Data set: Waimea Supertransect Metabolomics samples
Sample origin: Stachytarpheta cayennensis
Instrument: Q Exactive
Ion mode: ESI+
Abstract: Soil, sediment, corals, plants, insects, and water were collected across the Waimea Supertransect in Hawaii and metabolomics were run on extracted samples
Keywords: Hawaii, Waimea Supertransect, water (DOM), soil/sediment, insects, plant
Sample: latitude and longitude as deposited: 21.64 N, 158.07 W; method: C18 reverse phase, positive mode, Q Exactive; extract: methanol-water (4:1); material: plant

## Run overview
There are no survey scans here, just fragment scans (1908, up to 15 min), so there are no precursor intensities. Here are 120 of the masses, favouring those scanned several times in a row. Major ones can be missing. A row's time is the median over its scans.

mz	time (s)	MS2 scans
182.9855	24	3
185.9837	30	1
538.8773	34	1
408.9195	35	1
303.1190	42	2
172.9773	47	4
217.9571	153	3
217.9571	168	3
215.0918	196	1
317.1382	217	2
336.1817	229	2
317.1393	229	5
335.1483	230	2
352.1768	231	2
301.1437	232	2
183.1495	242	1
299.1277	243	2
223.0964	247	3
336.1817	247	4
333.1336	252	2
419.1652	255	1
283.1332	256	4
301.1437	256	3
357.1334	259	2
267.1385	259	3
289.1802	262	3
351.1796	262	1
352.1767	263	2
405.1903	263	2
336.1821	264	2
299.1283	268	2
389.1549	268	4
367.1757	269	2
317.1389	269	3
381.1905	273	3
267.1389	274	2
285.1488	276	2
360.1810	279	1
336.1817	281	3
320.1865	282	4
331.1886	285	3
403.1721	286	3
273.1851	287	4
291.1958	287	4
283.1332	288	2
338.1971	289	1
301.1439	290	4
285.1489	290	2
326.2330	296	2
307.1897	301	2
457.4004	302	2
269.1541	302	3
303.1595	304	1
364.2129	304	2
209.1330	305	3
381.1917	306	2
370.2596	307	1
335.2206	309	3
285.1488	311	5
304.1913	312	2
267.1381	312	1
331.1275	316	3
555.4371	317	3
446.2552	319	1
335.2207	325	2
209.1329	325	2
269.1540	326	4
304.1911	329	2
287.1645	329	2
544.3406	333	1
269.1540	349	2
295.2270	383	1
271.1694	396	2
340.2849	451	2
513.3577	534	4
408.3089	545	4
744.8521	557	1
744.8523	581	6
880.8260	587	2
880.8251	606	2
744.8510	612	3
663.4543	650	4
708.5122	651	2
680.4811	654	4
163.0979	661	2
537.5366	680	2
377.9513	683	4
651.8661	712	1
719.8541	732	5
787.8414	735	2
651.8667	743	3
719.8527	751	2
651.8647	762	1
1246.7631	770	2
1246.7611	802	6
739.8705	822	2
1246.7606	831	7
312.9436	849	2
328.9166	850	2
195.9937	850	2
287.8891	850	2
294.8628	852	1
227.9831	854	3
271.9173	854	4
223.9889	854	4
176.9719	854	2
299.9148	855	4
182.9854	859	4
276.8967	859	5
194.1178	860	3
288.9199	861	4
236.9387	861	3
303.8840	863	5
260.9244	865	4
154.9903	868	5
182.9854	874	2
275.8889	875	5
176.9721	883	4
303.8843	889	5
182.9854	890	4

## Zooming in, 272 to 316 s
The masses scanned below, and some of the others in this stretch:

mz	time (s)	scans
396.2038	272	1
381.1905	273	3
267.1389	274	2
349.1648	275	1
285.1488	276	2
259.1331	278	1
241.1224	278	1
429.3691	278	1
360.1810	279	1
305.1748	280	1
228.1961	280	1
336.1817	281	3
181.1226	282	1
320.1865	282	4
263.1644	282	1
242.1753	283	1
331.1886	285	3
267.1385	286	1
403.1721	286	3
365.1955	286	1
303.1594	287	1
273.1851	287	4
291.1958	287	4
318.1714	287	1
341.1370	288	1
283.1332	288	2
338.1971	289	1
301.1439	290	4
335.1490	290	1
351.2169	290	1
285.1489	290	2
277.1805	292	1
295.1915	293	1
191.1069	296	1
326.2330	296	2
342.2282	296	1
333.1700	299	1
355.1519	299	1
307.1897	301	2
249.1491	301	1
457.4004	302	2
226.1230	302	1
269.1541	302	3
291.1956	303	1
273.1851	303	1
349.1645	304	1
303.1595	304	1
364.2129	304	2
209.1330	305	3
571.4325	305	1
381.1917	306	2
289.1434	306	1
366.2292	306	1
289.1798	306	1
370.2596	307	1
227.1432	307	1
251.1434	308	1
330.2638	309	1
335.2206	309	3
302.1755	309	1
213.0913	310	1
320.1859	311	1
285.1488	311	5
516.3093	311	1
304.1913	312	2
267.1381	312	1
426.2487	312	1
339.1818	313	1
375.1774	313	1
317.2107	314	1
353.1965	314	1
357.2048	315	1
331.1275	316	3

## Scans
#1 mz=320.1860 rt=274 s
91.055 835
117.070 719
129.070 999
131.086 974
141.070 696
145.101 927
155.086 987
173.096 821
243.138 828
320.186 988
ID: Tentative composition C18H26NO4+. Confidence 0.78.
Peak formulas, by exact mass:
- 91.055 C7H7+
- 117.070 C9H9+
- 129.070 C10H9+
- 131.086 C10H11+
- 141.070 C11H9+
- 145.101 C11H13+
- 155.086 C12H11+
- 173.096 C12H13O+
- 243.138 C16H19O2+ (C2H7NO2 lost)
- 320.186 C18H26NO4+ precursor

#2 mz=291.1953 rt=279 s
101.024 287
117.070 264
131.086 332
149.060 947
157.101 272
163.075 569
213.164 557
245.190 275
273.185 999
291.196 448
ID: Ion formula C18H27O3+; adduct and structure open. Confidence 1.00.
Peak formulas, by exact mass:
- 101.024 C4H5O3+
- 117.070 C9H9+
- 131.086 C10H11+
- 149.060 C9H9O2+
- 157.101 C12H13+
- 163.075 C10H11O2+
- 213.164 C16H21+ (C2H6O3 lost)
- 273.185 C18H25O2+ (H2O lost)
- 291.196 C18H27O3+ precursor

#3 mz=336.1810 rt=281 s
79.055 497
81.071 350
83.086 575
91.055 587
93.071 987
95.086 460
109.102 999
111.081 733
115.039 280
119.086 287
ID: C18H26NO5+; most likely C18H22O5 as [M+NH4]+. No structure assigned. Confidence 0.94.
Peak formulas, by exact mass:
- 79.055 C6H7+
- 81.071 C6H9+
- 83.086 C6H11+
- 91.055 C7H7+
- 93.071 C7H9+
- 95.086 C7H11+
- 109.102 C8H13+
- 111.081 C7H11O+
- 115.039 C5H7O3+
- 119.086 C9H11+

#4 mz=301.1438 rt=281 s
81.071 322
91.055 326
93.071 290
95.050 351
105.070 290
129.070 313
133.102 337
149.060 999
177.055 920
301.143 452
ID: Ion formula C18H21O4+; adduct and structure open. Confidence 0.97.
Peak formulas, by exact mass:
- 81.071 C6H9+
- 91.055 C7H7+
- 93.071 C7H9+
- 95.050 C6H7O+
- 105.070 C8H9+
- 129.070 C10H9+
- 133.102 C10H13+
- 149.060 C9H9O2+
- 177.055 C10H9O3+
- 301.143 C18H21O4+ precursor

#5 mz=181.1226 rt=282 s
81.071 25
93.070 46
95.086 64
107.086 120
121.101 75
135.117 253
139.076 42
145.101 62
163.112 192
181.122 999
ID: [M+H]+ of Dihydroactinidiolide (C11H16O2); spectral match. CC1(C)CCCC2(C)OC(=O)C=C12.
Peak formulas, by exact mass:
- 81.071 C6H9+
- 93.070 C7H9+ (C4H8O2 lost)
- 95.086 C7H11+ (C4H6O2 lost)
- 107.086 C8H11+ (C3H6O2 lost)
- 121.101 C9H13+ (C2H4O2 lost)
- 135.117 C10H15+ (CH2O2 lost)
- 139.076 C8H11O2+ (C3H6 lost)
- 145.101 C11H13+ (2 H2O lost)
- 163.112 C11H15O+ (H2O lost)
- 181.122 C11H17O2+ precursor

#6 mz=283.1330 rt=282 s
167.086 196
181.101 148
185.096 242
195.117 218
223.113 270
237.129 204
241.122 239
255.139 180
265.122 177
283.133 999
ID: Ion formula C18H19O3+; adduct and structure open. Confidence 0.99.
Peak formulas, by exact mass:
- 167.086 C13H11+
- 181.101 C14H13+
- 185.096 C13H13O+ (C5H6O2 lost)
- 195.117 C15H15+ (C3H4O3 lost)
- 223.113 C16H15O+ (C2H4O2 lost)
- 237.129 C17H17O+ (CH2O2 lost)
- 241.122 C16H17O2+ (C2H2O lost)
- 255.139 C17H19O2+ (CO lost)
- 265.122 C18H17O2+ (H2O lost)
- 283.133 C18H19O3+ precursor

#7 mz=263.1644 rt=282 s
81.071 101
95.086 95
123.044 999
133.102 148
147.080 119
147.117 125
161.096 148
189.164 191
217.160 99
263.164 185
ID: Ion formula C16H23O3+; adduct and structure open. Confidence 0.99.
Peak formulas, by exact mass:
- 81.071 C6H9+
- 95.086 C7H11+
- 123.044 C7H7O2+
- 133.102 C10H13+
- 147.080 C10H11O+
- 147.117 C11H15+
- 161.096 C11H13O+
- 189.164 C14H21+ (C2H2O3 lost)
- 217.160 C15H21O+ (CH2O2 lost)
- 263.164 C16H23O3+ precursor

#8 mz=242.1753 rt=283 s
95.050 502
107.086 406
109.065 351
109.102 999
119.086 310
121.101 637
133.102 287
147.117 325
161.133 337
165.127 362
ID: C13H24NO3+; most likely C13H20O3 as [M+NH4]+. No structure assigned. Confidence 0.99.
Peak formulas, by exact mass:
- 95.050 C6H7O+
- 107.086 C8H11+
- 109.065 C7H9O+
- 109.102 C8H13+
- 119.086 C9H11+
- 121.101 C9H13+
- 133.102 C10H13+
- 147.117 C11H15+
- 161.133 C12H17+
- 165.127 C11H17O+ (C2H7NO2 lost)

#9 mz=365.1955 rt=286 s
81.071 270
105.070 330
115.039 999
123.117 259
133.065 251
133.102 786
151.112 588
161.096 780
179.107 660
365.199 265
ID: Ion formula C20H29O6+; adduct and structure open. Confidence 1.00.
Peak formulas, by exact mass:
- 81.071 C6H9+
- 105.070 C8H9+
- 115.039 C5H7O3+
- 123.117 C9H15+
- 133.065 C9H9O+
- 133.102 C10H13+
- 151.112 C10H15O+
- 161.096 C11H13O+
- 179.107 C11H15O2+
- 365.199 C20H29O6+ precursor

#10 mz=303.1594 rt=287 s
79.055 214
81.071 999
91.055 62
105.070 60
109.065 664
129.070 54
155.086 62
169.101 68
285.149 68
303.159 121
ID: Ion formula C18H23O4+; adduct and structure open. Confidence 1.00.
Peak formulas, by exact mass:
- 79.055 C6H7+
- 81.071 C6H9+
- 91.055 C7H7+
- 105.070 C8H9+
- 109.065 C7H9O+
- 129.070 C10H9+
- 155.086 C12H11+
- 169.101 C13H13+
- 285.149 C18H21O3+ (H2O lost)
- 303.159 C18H23O4+ precursor

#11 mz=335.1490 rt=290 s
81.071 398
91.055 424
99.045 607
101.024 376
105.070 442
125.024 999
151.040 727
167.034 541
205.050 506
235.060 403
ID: Ion formula C18H23O6+; adduct and structure open. Confidence 1.00.
Peak formulas, by exact mass:
- 81.071 C6H9+
- 91.055 C7H7+
- 99.045 C5H7O2+
- 101.024 C4H5O3+
- 105.070 C8H9+
- 125.024 C6H5O3+
- 151.040 C8H7O3+
- 167.034 C8H7O4+
- 205.050 C11H9O4+

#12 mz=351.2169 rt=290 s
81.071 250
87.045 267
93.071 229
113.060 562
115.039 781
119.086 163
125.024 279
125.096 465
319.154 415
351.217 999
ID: Ion formula C20H31O5+; adduct and structure open. Confidence 0.99.
Peak formulas, by exact mass:
- 81.071 C6H9+
- 87.045 C4H7O2+
- 93.071 C7H9+
- 113.060 C6H9O2+
- 115.039 C5H7O3+
- 119.086 C9H11+
- 125.024 C6H5O3+
- 125.096 C8H13O+
- 351.217 C20H31O5+ precursor

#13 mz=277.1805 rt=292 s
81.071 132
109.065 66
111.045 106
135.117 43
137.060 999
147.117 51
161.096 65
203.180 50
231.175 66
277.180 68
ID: Ion formula C17H25O3+; adduct and structure open. Confidence 1.00.
Peak formulas, by exact mass:
- 81.071 C6H9+
- 109.065 C7H9O+
- 111.045 C6H7O2+
- 135.117 C10H15+
- 137.060 C8H9O2+
- 147.117 C11H15+
- 161.096 C11H13O+
- 203.180 C15H23+ (C2H2O3 lost)
- 231.175 C16H23O+ (CH2O2 lost)
- 277.180 C17H25O3+ precursor

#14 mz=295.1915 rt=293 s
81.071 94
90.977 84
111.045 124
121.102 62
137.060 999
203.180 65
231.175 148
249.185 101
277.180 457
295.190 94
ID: C17H27O4+; most likely C17H26O4 as [M+H]+. No structure assigned. Confidence 0.85.
Peak formulas, by exact mass:
- 81.071 C6H9+
- 111.045 C6H7O2+
- 121.102 C9H13+
- 137.060 C8H9O2+
- 203.180 C15H23+ (C2H4O4 lost)
- 231.175 C16H23O+ (CH2O2 + H2O lost)
- 249.185 C16H25O2+ (CH2O2 lost)
- 277.180 C17H25O3+ (H2O lost)
- 295.190 C17H27O4+ precursor

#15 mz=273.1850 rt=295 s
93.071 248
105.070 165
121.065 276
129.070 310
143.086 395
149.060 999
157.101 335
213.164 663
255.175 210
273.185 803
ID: Ion formula C18H25O2+; adduct and structure open. Confidence 0.99.
Peak formulas, by exact mass:
- 93.071 C7H9+
- 105.070 C8H9+
- 121.065 C8H9O+
- 129.070 C10H9+
- 143.086 C11H11+
- 149.060 C9H9O2+
- 157.101 C12H13+
- 213.164 C16H21+ (C2H4O2 lost)
- 255.175 C18H23O+ (H2O lost)
- 273.185 C18H25O2+ precursor

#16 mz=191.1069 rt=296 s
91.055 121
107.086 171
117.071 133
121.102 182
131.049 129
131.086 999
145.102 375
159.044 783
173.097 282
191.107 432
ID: Ion formula C12H15O2+; adduct and structure open. Confidence 1.00.
Peak formulas, by exact mass:
- 91.055 C7H7+
- 107.086 C8H11+ (C4H4O2 lost)
- 117.071 C9H9+ (C3H6O2 lost)
- 121.102 C9H13+ (C3H2O2 lost)
- 131.049 C9H7O+ (C3H8O lost)
- 131.086 C10H11+ (C2H4O2 lost)
- 145.102 C11H13+ (CH2O2 lost)
- 173.097 C12H13O+ (H2O lost)
- 191.107 C12H15O2+ precursor

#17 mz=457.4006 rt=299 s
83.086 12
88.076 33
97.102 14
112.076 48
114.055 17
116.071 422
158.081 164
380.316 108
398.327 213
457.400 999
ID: Ion formula C26H53N2O4+; adduct and structure open. Confidence 0.99.
Peak formulas, by exact mass:
- 88.076 C4H10NO+
- 112.076 C6H10NO+
- 116.071 C5H10NO2+
- 158.081 C7H12NO3+
- 380.316 C23H42NO3+
- 398.327 C23H44NO4+ (C3H9N lost)
- 457.400 C26H53N2O4+ precursor

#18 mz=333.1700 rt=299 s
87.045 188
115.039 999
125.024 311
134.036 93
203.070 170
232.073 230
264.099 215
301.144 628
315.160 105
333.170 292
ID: Ion formula C19H25O5+; adduct and structure open. Confidence 0.93.
Peak formulas, by exact mass:
- 87.045 C4H7O2+
- 115.039 C5H7O3+
- 125.024 C6H5O3+
- 203.070 C12H11O3+
- 232.073 C13H12O4+•
- 264.099 C14H16O5+•
- 301.144 C18H21O4+ (CH4O lost)
- 315.160 C19H23O4+ (H2O lost)
- 333.170 C19H25O5+ precursor

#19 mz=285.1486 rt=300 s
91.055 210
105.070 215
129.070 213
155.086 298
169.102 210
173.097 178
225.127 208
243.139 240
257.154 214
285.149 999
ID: Ion formula C18H21O3+; adduct and structure open. Confidence 1.00.
Peak formulas, by exact mass:
- 91.055 C7H7+
- 105.070 C8H9+
- 129.070 C10H9+
- 155.086 C12H11+
- 169.102 C13H13+
- 173.097 C12H13O+
- 243.139 C16H19O2+ (C2H2O lost)
- 257.154 C17H21O2+ (CO lost)
- 285.149 C18H21O3+ precursor

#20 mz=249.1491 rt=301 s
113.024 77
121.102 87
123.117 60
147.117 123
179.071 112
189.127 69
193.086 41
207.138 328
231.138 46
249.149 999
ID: Ion formula C15H21O3+; adduct and structure open. Confidence 1.00.
Peak formulas, by exact mass:
- 113.024 C5H5O3+
- 121.102 C9H13+
- 123.117 C9H15+
- 147.117 C11H15+
- 179.071 C10H11O3+ (C5H10 lost)
- 189.127 C13H17O+ (C2H4O2 lost)
- 193.086 C11H13O3+ (C4H8 lost)
- 207.138 C13H19O2+ (C2H2O lost)
- 249.149 C15H21O3+ precursor

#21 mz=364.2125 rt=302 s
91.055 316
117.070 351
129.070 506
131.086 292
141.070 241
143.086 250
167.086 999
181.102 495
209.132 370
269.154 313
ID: C20H30NO5+; most likely C20H26O5 as [M+NH4]+. No structure assigned. Confidence 0.95.
Peak formulas, by exact mass:
- 91.055 C7H7+
- 117.070 C9H9+
- 129.070 C10H9+
- 131.086 C10H11+
- 141.070 C11H9+
- 143.086 C11H11+
- 167.086 C13H11+
- 181.102 C14H13+
- 269.154 C18H21O2+

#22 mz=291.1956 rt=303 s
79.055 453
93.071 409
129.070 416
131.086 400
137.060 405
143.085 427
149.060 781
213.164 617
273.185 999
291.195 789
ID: Ion formula C18H27O3+; adduct and structure open. Confidence 1.00.
Peak formulas, by exact mass:
- 79.055 C6H7+
- 93.071 C7H9+
- 129.070 C10H9+
- 131.086 C10H11+
- 137.060 C8H9O2+
- 143.085 C11H11+
- 149.060 C9H9O2+
- 213.164 C16H21+ (C2H6O3 lost)
- 273.185 C18H25O2+ (H2O lost)
- 291.195 C18H27O3+ precursor

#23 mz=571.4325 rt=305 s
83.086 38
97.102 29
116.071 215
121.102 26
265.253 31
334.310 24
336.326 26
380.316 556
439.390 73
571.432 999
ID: Precursor loses C5H8O4 to 439.390. Candidate ion formulas, none certain: C31H59N2O7+ 0.60. Under C31H59N2O7+: fragment formulas: 439.390 C26H51N2O3+, 380.316 C23H42NO3+, 336.326 C22H42NO+, 334.310 C22H40NO+, 265.253 C18H33O+, 121.102 C9H13+, 116.071 C5H10NO2+, 97.102 C7H13+, 83.086 C6H11+.

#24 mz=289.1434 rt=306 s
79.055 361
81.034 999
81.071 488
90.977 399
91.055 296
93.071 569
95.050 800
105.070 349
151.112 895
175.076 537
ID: Ion formula C17H21O4+; adduct and structure open. Confidence 1.00.
Peak formulas, by exact mass:
- 79.055 C6H7+
- 81.034 C5H5O+
- 81.071 C6H9+
- 91.055 C7H7+
- 93.071 C7H9+
- 95.050 C6H7O+
- 105.070 C8H9+
- 151.112 C10H15O+
- 175.076 C11H11O2+

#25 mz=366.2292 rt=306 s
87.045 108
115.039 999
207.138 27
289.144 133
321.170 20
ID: By mass alone: 115.039 C5H7O3+, 87.045 C4H7O2+. Candidate ion formulas, none certain: C20H32NO5+ 0.39.

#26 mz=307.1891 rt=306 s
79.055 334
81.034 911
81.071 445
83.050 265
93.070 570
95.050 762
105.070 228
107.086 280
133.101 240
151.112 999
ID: Tentative composition C18H27O4+. Another ion of the same compound would help confirm this. Confidence 0.89.
Peak formulas, by exact mass:
- 79.055 C6H7+
- 81.034 C5H5O+
- 81.071 C6H9+
- 83.050 C5H7O+
- 93.070 C7H9+
- 95.050 C6H7O+
- 105.070 C8H9+
- 107.086 C8H11+
- 133.101 C10H13+
- 151.112 C10H15O+

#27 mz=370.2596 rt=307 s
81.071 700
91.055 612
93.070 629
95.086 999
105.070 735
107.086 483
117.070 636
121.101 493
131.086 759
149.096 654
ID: C20H36NO5+; most likely C20H32O5 as [M+NH4]+. No structure assigned. Confidence 0.94.
Peak formulas, by exact mass:
- 81.071 C6H9+
- 91.055 C7H7+
- 93.070 C7H9+
- 95.086 C7H11+
- 105.070 C8H9+
- 107.086 C8H11+
- 117.070 C9H9+
- 121.101 C9H13+
- 131.086 C10H11+
- 149.096 C10H13O+
Candidates for C20H32O5 [M+NH4]+, with the chance of each:
- 0.11 PGI2, CCCCCC(O)C=CC1C(O)CC2OC(=CCCCC(=O)O)CC21
- 0.07 Thromboxane A2, CCCCCC(O)C=CC1OC2CC(O2)C1CC=CCCCC(=O)O
- 0.82 none of these

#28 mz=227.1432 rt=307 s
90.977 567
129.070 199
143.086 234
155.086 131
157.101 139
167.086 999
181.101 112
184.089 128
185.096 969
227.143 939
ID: Ion formula C16H19O+; adduct and structure open. Confidence 1.00.
Peak formulas, by exact mass:
- 129.070 C10H9+ (C6H10O lost)
- 143.086 C11H11+ (C5H8O lost)
- 155.086 C12H11+ (C4H8O lost)
- 157.101 C12H13+ (C4H6O lost)
- 167.086 C13H11+ (C3H8O lost)
- 181.101 C14H13+ (C2H6O lost)
- 184.089 C13H12O+•
- 185.096 C13H13O+ (C3H6 lost)
- 227.143 C16H19O+ precursor

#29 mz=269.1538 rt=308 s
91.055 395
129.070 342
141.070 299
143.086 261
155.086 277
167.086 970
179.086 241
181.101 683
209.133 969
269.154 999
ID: Ion formula C18H21O2+; adduct and structure open. Confidence 1.00.
Peak formulas, by exact mass:
- 91.055 C7H7+
- 129.070 C10H9+
- 141.070 C11H9+
- 143.086 C11H11+
- 155.086 C12H11+
- 167.086 C13H11+
- 179.086 C14H11+ (C4H10O2 lost)
- 181.101 C14H13+ (C4H8O2 lost)
- 209.133 C16H17+ (C2H4O2 lost)
- 269.154 C18H21O2+ precursor

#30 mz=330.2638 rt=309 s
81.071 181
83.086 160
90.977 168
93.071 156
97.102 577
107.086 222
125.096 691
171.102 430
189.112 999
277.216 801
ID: C18H36NO4+; most likely C18H32O4 as [M+NH4]+. No structure assigned. Confidence 0.96.
Peak formulas, by exact mass:
- 81.071 C6H9+
- 83.086 C6H11+
- 93.071 C7H9+
- 97.102 C7H13+
- 107.086 C8H11+
- 125.096 C8H13O+
- 171.102 C9H15O3+
- 189.112 C9H17O4+
- 277.216 C18H29O2+ (2 H2O + NH3 lost)

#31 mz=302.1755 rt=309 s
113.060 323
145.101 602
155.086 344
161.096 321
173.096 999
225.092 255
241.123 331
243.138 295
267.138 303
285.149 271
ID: Ion formula C18H24NO3+; adduct and structure open. Confidence 0.99.
Peak formulas, by exact mass:
- 113.060 C6H9O2+
- 145.101 C11H13+
- 155.086 C12H11+
- 161.096 C11H13O+
- 173.096 C12H13O+
- 225.092 C15H13O2+
- 241.123 C16H17O2+ (C2H7NO lost)
- 243.138 C16H19O2+ (C2H5NO lost)
- 267.138 C18H19O2+ (H2O + NH3 lost)
- 285.149 C18H21O3+ (NH3 lost)

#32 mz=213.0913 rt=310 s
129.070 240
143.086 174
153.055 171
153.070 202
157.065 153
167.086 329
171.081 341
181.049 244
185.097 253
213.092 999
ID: Ion formula C14H13O2+; adduct and structure open. Confidence 1.00.
Peak formulas, by exact mass:
- 129.070 C10H9+ (C4H4O2 lost)
- 143.086 C11H11+ (C3H2O2 lost)
- 153.070 C12H9+ (C2H4O2 lost)
- 157.065 C11H9O+ (C3H4O lost)
- 167.086 C13H11+ (CH2O2 lost)
- 171.081 C12H11O+ (C2H2O lost)
- 185.097 C13H13O+ (CO lost)
- 213.092 C14H13O2+ precursor

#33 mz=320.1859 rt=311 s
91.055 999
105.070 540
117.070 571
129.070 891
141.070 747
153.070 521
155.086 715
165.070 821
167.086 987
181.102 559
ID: Tentative composition C18H26NO4+. Confidence 0.50.
Peak formulas, by exact mass:
- 91.055 C7H7+
- 105.070 C8H9+
- 117.070 C9H9+
- 129.070 C10H9+
- 141.070 C11H9+
- 153.070 C12H9+
- 155.086 C12H11+
- 165.070 C13H9+
- 167.086 C13H11+

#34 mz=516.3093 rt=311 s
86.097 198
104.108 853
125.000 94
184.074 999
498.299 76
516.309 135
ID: Fragments are those of a lysophosphatidylcholine. Mass fits LPC 18:4, C26H46NO7P, as [M+H]+.
Peak formulas, by exact mass:
- 86.097 C5H12N+
- 104.108 C5H14NO+
- 125.000 C2H6O4P+
- 184.074 C5H15NO4P+
- 498.299 C26H45NO6P+ (H2O lost)
- 516.309 C26H47NO7P+ precursor

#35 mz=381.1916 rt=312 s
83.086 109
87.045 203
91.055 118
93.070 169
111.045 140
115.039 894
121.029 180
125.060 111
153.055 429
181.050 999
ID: C20H29O7+; most likely C20H28O7 as [M+H]+. No structure assigned. Confidence 0.77.
Peak formulas, by exact mass:
- 83.086 C6H11+
- 87.045 C4H7O2+
- 91.055 C7H7+
- 93.070 C7H9+
- 111.045 C6H7O2+
- 115.039 C5H7O3+
- 121.029 C7H5O2+
- 125.060 C7H9O2+
- 153.055 C8H9O3+
- 181.050 C9H9O4+

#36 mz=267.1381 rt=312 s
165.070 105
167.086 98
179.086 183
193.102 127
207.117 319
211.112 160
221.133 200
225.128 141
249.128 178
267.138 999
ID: Ion formula C18H19O2+; adduct and structure open. Confidence 1.00.
Peak formulas, by exact mass:
- 165.070 C13H9+
- 167.086 C13H11+
- 179.086 C14H11+ (C4H8O2 lost)
- 193.102 C15H13+ (C3H6O2 lost)
- 207.117 C16H15+ (C2H4O2 lost)
- 211.112 C15H15O+ (C3H4O lost)
- 221.133 C17H17+ (CH2O2 lost)
- 225.128 C16H17O+ (C2H2O lost)
- 249.128 C18H17O+ (H2O lost)
- 267.138 C18H19O2+ precursor

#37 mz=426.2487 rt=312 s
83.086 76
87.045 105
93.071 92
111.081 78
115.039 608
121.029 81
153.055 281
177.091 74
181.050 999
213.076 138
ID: C22H36NO7+; most likely C22H32O7 as [M+NH4]+. No structure assigned. Confidence 0.83.
Peak formulas, by exact mass:
- 83.086 C6H11+
- 87.045 C4H7O2+
- 93.071 C7H9+
- 111.081 C7H11O+
- 115.039 C5H7O3+
- 121.029 C7H5O2+
- 153.055 C8H9O3+
- 177.091 C11H13O2+
- 181.050 C9H9O4+
- 213.076 C10H13O5+

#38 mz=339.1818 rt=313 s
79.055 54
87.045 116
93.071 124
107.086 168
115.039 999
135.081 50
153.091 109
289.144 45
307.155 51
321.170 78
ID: Tentative composition C18H27O6+. Another ion of the same compound would help confirm this. Confidence 0.60.
Peak formulas, by exact mass:
- 79.055 C6H7+
- 87.045 C4H7O2+
- 93.071 C7H9+
- 107.086 C8H11+
- 115.039 C5H7O3+
- 135.081 C9H11O+
- 153.091 C9H13O2+
- 289.144 C17H21O4+
- 307.155 C17H23O5+ (CH4O lost)
- 321.170 C18H25O5+ (H2O lost)

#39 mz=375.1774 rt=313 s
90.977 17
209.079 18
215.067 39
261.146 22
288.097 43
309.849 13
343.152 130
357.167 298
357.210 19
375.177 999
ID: Precursor loses H2O to 357.167, CH4O to 343.152. Candidate ion formulas, none certain: C16H27N2O8+ 0.27.

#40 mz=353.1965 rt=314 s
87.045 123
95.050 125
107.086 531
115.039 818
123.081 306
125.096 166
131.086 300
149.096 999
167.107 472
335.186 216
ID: Tentative composition C19H29O6+. Confidence 0.78.
Peak formulas, by exact mass:
- 87.045 C4H7O2+
- 95.050 C6H7O+
- 107.086 C8H11+
- 115.039 C5H7O3+
- 123.081 C8H11O+
- 125.096 C8H13O+
- 131.086 C10H11+
- 149.096 C10H13O+
- 167.107 C10H15O2+
- 335.186 C19H27O5+ (H2O lost)

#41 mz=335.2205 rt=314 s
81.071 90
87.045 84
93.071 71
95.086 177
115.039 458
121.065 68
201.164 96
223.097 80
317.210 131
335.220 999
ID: Candidate ion formulas, none certain: C20H31O4+ 0.89. Under C20H31O4+: assigned product ions: 223.097 C12H15O4+, 201.164 C15H21+, 121.065 C8H9O+, 115.039 C5H7O3+, 95.086 C7H11+, 93.071 C7H9+, 87.045 C4H7O2+, 81.071 C6H9+. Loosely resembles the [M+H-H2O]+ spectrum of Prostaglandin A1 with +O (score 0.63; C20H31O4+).

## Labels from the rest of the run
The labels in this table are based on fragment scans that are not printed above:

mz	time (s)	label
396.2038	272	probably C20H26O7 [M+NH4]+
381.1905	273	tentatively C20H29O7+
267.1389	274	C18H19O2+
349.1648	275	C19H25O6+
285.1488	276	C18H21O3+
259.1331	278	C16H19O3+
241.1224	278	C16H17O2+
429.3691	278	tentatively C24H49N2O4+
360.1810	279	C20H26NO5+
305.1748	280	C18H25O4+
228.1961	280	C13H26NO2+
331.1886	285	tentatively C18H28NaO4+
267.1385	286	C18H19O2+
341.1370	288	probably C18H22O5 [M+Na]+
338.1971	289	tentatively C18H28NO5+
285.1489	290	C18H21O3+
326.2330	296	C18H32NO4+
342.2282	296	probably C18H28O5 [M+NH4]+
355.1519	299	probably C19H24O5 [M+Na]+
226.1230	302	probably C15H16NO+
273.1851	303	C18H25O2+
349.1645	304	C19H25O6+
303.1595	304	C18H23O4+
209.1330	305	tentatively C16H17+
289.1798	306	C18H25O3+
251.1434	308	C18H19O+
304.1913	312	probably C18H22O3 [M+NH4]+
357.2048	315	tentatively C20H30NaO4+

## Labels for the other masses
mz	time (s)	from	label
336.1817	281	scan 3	probably C18H22O5 [M+NH4]+
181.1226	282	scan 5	putatively Dihydroactinidiolide, C11H16O2 [M+H]+
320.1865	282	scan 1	tentatively C18H26NO4+
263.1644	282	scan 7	C16H23O3+
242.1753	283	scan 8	probably C13H20O3 [M+NH4]+
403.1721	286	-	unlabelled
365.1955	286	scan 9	C20H29O6+
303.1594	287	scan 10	C18H23O4+
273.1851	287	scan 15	C18H25O2+
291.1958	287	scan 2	C18H27O3+
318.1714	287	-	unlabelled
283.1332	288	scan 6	C18H19O3+
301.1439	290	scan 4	C18H21O4+
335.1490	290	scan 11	C18H23O6+
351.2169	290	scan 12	C20H31O5+
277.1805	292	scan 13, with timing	probably [M+H-H2O]+ of the molecule that gives 295.1915 (C17H26O4)
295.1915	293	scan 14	probably C17H26O4 [M+H]+
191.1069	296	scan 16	C12H15O2+
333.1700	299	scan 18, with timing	probably [M+H]+ of the molecule that gives 355.1519 (C19H24O5)
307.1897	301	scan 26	tentatively C18H27O4+
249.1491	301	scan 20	C15H21O3+
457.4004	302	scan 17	C26H53N2O4+
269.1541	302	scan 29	C18H21O2+
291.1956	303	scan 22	C18H27O3+
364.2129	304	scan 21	probably C20H26O5 [M+NH4]+
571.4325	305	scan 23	unlabelled
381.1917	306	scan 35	probably C20H28O7 [M+H]+
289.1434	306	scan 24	C17H21O4+
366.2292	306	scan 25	unlabelled
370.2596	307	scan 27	probably C20H32O5 [M+NH4]+
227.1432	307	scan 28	C16H19O+
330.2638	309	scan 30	probably C18H32O4 [M+NH4]+
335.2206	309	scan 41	unlabelled
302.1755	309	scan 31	C18H24NO3+
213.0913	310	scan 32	C14H13O2+
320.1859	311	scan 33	tentatively C18H26NO4+
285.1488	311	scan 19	C18H21O3+
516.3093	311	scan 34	LPC 18:4, C26H46NO7P [M+H]+
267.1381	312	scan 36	C18H19O2+
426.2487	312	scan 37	probably C22H32O7 [M+NH4]+
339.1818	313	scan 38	tentatively C18H27O6+
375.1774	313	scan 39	unlabelled
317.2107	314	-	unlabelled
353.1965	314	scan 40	tentatively C19H29O6+
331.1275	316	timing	probably [M+2Na-H]+ of the molecule that gives 304.1913 (C18H22O3)

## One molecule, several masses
- At 293 s, 2 masses probably come from one molecule, C17H26O4: 295.1915 [M+H]+ and 277.1805 [M+H-H2O]+.
- At 299 s, 2 masses probably come from one molecule, C19H24O5: 355.1519 [M+Na]+ and 333.1700 [M+H]+.
- At 312 s, 2 masses probably come from one molecule, C18H22O3: 304.1913 [M+NH4]+ and 331.1275 [M+2Na-H]+.